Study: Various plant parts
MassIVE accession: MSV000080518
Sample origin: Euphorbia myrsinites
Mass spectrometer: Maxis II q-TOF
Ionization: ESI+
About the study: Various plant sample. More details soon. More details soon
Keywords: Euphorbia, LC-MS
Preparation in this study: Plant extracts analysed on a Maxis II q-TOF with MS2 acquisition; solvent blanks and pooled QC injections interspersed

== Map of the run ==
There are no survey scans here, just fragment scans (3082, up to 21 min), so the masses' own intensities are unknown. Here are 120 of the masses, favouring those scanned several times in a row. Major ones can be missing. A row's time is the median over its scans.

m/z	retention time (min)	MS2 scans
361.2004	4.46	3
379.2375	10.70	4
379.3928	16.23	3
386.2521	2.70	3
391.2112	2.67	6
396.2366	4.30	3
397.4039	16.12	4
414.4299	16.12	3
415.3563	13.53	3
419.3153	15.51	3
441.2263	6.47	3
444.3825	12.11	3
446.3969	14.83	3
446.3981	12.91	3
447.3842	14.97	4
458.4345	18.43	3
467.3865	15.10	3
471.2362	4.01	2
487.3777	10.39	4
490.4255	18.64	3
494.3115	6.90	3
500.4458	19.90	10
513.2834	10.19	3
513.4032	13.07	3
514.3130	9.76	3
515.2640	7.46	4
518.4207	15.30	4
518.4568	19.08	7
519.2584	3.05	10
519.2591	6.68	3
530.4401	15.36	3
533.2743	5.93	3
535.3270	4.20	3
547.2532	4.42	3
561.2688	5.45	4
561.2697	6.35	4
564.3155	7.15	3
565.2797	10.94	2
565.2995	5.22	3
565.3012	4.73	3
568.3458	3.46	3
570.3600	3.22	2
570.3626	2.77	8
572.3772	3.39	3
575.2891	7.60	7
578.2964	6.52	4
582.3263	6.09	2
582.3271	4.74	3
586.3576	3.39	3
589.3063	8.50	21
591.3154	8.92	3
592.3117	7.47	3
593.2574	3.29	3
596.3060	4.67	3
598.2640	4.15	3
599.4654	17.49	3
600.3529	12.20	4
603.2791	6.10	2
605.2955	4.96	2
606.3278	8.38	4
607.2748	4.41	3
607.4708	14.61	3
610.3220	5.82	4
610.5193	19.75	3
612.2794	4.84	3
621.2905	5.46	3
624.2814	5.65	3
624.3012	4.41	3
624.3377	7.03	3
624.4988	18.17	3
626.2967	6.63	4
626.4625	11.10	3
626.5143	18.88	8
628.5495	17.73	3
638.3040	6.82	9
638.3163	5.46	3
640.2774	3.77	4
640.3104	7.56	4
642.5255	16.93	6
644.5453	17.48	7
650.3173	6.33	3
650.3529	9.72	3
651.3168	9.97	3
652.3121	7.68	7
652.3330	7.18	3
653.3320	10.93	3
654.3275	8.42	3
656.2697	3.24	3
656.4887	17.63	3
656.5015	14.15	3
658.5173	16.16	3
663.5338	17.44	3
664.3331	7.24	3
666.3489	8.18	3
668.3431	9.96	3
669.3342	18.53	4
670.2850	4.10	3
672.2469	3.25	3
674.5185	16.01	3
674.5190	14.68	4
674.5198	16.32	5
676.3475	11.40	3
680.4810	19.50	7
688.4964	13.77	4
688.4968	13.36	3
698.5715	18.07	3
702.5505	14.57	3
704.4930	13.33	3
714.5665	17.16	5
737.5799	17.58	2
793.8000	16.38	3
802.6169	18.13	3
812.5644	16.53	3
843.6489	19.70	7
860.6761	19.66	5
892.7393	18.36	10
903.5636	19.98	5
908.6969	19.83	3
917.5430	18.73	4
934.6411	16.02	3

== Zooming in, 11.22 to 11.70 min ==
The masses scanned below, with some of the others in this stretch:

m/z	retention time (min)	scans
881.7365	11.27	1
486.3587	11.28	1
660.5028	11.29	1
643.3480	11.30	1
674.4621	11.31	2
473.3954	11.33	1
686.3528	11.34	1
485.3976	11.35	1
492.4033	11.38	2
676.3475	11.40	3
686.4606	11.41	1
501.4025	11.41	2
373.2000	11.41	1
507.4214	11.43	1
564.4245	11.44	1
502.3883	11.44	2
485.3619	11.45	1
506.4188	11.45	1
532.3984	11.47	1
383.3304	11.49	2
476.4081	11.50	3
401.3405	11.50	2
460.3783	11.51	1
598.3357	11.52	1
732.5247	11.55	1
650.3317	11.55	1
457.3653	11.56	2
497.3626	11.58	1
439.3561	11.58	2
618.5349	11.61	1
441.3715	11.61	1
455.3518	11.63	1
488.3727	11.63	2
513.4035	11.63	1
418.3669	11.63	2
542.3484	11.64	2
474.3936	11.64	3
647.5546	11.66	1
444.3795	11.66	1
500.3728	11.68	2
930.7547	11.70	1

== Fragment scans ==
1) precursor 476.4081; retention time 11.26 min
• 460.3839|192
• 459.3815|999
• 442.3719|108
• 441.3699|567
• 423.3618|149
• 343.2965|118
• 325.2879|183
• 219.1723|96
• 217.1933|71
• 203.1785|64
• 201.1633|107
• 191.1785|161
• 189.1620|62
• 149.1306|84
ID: Ion formula probably C30H54NO3+. Confidence 0.72.

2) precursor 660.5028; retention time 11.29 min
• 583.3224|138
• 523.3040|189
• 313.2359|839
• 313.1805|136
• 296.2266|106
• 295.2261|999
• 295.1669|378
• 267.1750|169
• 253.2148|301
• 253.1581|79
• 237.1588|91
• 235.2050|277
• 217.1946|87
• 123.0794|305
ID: Ion formula probably C36H70NO9+. Confidence 0.59.

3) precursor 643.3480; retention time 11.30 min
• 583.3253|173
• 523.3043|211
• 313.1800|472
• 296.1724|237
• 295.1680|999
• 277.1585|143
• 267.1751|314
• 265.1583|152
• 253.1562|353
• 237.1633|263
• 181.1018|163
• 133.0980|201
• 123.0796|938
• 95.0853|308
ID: Precursor loses C2H4O2 to 583.3253. Fragments with one fitting formula: 95.0853 C7H11+.

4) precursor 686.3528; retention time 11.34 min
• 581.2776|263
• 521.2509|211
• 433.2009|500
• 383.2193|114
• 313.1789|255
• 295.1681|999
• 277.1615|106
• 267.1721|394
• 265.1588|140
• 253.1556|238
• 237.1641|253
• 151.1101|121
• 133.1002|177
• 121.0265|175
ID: No annotation.

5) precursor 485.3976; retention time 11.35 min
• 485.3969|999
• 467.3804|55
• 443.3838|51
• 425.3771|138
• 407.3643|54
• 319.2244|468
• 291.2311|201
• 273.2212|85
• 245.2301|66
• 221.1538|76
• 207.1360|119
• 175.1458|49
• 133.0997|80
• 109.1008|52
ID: Precursor loses C2H4O2 to 425.3771. Likely formula C32H52O3 ([M+H]+, ion C32H53O3+). Confidence 0.83.
Candidates for C32H52O3 [M+H]+, with the chance of each:
CC(=O)OC1C(=O)CC2(C)C(CCC3(C)C2CCC2C4C(C(C)C)CCC4(C)CCC23C)C1(C)C, p=0.06
CC(=O)OC1CCC2(C)C(CCC3(C)C2CCC2C4C5OCC4(CCC5(C)C)CCC23C)C1(C)C, p=0.06
other, p=0.88

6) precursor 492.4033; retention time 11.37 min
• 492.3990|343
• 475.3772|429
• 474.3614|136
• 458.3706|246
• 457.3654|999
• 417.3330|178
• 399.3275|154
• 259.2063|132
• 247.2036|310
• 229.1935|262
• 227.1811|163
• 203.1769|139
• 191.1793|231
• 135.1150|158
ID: Likely formula C30H50O4 ([M+NH4]+, ion C30H54NO4+). Confidence 0.95.

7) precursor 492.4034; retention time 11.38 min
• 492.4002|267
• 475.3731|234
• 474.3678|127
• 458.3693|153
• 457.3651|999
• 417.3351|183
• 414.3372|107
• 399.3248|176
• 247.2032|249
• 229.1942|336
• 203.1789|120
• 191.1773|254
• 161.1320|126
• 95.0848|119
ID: Likely formula C30H50O4 ([M+NH4]+, ion C30H54NO4+). Confidence 0.97.

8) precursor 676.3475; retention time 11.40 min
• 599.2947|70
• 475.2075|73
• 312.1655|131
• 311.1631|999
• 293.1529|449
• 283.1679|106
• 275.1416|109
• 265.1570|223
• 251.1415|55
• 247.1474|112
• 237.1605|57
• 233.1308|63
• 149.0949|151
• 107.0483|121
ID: Likely formula C39H46O9 ([M+NH4]+, ion C39H50NO9+). Confidence 0.98.

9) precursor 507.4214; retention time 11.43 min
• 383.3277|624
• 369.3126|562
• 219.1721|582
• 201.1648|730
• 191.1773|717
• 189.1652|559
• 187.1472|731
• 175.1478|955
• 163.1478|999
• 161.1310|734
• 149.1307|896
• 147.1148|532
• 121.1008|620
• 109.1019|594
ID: Ion formula probably C31H56NO4+. What was isolated is the M+1 isotope of that ion.

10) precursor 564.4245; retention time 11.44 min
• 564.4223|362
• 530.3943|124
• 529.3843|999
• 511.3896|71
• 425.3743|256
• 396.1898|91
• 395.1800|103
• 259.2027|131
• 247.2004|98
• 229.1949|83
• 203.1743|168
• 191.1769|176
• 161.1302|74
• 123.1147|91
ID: Precursor loses H2O + NH3 to 529.3843.

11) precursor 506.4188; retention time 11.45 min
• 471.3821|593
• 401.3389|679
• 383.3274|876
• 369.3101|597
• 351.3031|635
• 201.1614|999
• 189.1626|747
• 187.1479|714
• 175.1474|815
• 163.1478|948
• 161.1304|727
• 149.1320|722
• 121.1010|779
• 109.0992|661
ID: Precursor loses H2O + NH3 to 471.3821. Ion formula probably C31H56NO4+. Confidence 0.51.

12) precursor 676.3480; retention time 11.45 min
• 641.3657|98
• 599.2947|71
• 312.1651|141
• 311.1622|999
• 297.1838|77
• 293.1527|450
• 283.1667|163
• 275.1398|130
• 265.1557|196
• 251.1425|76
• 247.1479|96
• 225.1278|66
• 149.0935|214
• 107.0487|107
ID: Likely formula C39H46O9 ([M+NH4]+, ion C39H50NO9+). Confidence 0.96.

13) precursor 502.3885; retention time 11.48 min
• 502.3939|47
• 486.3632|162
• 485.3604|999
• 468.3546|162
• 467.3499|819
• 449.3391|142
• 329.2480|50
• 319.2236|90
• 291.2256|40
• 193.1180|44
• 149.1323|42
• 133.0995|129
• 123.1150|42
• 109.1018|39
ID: Ion formula C31H52NO4+; adduct and structure open. Confidence 1.00.

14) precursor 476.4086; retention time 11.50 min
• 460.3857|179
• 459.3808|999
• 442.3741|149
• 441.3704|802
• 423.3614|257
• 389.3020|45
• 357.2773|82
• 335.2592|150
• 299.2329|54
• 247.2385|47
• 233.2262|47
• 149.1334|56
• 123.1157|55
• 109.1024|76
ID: Likely formula C30H50O3 ([M+NH4]+, ion C30H54NO3+). Confidence 0.91.

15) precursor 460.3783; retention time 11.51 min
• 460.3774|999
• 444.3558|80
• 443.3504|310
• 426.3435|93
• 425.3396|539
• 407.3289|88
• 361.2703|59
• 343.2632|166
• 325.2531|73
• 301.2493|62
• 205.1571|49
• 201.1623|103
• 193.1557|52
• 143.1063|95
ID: Formula only (level 4): ion C29H50NO3+; adduct uncertain.

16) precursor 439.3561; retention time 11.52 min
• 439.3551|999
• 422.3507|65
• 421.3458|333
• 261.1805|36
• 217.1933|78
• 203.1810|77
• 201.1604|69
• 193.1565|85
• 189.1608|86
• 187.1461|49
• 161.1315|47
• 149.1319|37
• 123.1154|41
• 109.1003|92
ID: Ion formula C30H47O2+; adduct and structure open. Confidence 1.00.

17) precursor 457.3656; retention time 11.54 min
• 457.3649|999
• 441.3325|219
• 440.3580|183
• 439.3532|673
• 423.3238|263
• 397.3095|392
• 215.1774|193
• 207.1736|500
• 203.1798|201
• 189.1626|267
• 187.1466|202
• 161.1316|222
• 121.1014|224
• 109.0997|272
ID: Ion formula C30H49O3+; adduct and structure open. Confidence 1.00.

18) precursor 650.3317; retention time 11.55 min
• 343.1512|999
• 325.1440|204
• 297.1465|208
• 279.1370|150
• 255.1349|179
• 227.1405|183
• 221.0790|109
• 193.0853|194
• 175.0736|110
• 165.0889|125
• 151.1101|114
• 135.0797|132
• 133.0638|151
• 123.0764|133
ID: Unknown.

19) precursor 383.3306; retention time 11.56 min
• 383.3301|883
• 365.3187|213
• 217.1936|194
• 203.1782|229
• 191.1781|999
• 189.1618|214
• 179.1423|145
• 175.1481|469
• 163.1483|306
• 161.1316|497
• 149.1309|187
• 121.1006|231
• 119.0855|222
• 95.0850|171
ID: Ion formula C27H43O+; adduct and structure open. Confidence 0.99.

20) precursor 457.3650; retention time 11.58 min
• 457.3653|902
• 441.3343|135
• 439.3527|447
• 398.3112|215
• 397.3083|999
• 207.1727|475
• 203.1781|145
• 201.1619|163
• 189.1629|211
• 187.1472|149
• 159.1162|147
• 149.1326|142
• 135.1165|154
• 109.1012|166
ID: Ion formula C30H49O3+; adduct and structure open. Confidence 1.00.

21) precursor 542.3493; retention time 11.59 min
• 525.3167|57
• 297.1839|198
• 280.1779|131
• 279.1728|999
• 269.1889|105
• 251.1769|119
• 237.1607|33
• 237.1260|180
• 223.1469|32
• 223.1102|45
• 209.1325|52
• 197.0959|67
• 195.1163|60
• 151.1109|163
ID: Likely formula C32H44O6 ([M+NH4]+, ion C32H48NO6+). Confidence 1.00.

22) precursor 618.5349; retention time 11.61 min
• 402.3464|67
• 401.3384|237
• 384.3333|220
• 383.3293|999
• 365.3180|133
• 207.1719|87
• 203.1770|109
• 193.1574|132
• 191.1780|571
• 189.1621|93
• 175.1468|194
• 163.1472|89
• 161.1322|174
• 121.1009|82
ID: Fragments with one fitting formula: 163.1472 C12H19+.

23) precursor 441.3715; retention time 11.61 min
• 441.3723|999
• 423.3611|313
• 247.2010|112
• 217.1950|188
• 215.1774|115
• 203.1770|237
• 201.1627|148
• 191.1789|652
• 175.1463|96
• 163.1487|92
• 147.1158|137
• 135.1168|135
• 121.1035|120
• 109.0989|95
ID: Ion formula C30H49O2+; adduct and structure open. Confidence 1.00.

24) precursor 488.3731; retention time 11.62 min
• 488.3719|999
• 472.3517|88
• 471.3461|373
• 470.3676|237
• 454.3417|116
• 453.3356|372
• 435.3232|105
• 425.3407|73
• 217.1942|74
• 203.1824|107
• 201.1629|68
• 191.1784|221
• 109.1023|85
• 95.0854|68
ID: Ion formula C30H50NO4+; adduct and structure open. Confidence 1.00. Class: Prenol lipids.

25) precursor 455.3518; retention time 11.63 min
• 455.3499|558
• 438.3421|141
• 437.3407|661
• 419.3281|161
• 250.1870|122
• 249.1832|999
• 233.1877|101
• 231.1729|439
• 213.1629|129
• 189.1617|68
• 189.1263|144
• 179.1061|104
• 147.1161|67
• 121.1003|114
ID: Ion formula C30H47O3+; adduct and structure open. Confidence 1.00.

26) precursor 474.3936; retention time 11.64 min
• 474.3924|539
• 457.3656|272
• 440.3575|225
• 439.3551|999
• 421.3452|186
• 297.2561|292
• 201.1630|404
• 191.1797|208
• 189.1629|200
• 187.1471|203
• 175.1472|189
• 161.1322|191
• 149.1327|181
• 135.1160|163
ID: Ion formula C30H52NO3+; adduct and structure open. Confidence 0.99.

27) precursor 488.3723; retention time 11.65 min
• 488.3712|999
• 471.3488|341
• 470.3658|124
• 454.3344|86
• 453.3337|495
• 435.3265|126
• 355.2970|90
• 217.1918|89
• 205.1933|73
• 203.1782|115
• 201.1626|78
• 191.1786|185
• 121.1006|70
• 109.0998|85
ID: Ion formula C30H50NO4+; adduct and structure open. Confidence 1.00.

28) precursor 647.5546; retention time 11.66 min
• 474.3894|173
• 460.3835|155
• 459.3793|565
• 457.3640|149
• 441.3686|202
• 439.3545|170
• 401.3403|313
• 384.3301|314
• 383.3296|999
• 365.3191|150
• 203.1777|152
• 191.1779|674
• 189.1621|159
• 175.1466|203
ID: Unknown.

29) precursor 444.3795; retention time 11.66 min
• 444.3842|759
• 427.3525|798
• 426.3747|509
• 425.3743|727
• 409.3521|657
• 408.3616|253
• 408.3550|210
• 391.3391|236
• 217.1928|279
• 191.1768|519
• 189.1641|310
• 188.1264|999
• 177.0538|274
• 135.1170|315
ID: Precursor loses NH3 to 427.3525. Ion formula probably C29H50NO2+. This scan alone may not settle the call.

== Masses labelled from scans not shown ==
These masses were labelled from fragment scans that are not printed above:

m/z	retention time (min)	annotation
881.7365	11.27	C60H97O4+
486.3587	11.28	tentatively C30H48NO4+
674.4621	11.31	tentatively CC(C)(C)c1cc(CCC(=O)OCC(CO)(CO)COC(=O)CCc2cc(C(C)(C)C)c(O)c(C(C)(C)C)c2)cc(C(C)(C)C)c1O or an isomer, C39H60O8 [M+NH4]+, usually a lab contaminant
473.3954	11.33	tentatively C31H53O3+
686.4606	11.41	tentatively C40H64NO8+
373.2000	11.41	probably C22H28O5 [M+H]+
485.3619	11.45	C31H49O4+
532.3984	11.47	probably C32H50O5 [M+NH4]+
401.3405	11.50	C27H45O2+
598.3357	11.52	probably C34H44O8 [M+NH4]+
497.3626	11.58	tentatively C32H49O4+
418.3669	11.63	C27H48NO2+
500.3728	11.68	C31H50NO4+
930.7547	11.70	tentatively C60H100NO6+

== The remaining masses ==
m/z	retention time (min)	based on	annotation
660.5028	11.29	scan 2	tentatively C36H70NO9+
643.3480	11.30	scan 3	unassigned
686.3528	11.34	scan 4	unassigned
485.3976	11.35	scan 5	probably C32H52O3 [M+H]+
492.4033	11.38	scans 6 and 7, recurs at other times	probably C30H50O4 [M+NH4]+ (perhaps background, or a peak's tail)
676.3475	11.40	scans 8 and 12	probably C39H46O9 [M+NH4]+
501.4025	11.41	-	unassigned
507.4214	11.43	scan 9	perhaps an isotope peak of C31H56NO4+
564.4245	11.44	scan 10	unassigned
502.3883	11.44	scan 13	C31H52NO4+
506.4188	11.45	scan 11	tentatively C31H56NO4+
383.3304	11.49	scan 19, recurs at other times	C27H43O+ (perhaps background, or a peak's tail)
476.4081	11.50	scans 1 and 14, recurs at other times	probably C30H50O3 [M+NH4]+ (perhaps background, or a peak's tail)
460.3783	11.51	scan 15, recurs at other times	C29H50NO3+ (perhaps background, or a peak's tail)
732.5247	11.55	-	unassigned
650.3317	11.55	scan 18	unassigned
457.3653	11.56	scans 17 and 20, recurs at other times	C30H49O3+ (perhaps background, or a peak's tail)
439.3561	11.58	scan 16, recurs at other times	C30H47O2+ (perhaps background, or a peak's tail)
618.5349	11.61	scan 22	unassigned
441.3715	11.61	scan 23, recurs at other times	C30H49O2+ (perhaps background, or a peak's tail)
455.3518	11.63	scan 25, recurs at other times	C30H47O3+ (perhaps background, or a peak's tail)
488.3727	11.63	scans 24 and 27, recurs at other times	C30H50NO4+ (perhaps background, or a peak's tail)
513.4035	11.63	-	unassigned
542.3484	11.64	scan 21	probably C32H44O6 [M+NH4]+
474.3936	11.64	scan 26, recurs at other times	C30H52NO3+ (perhaps background, or a peak's tail)
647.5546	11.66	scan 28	unassigned
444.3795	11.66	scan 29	tentatively C29H50NO2+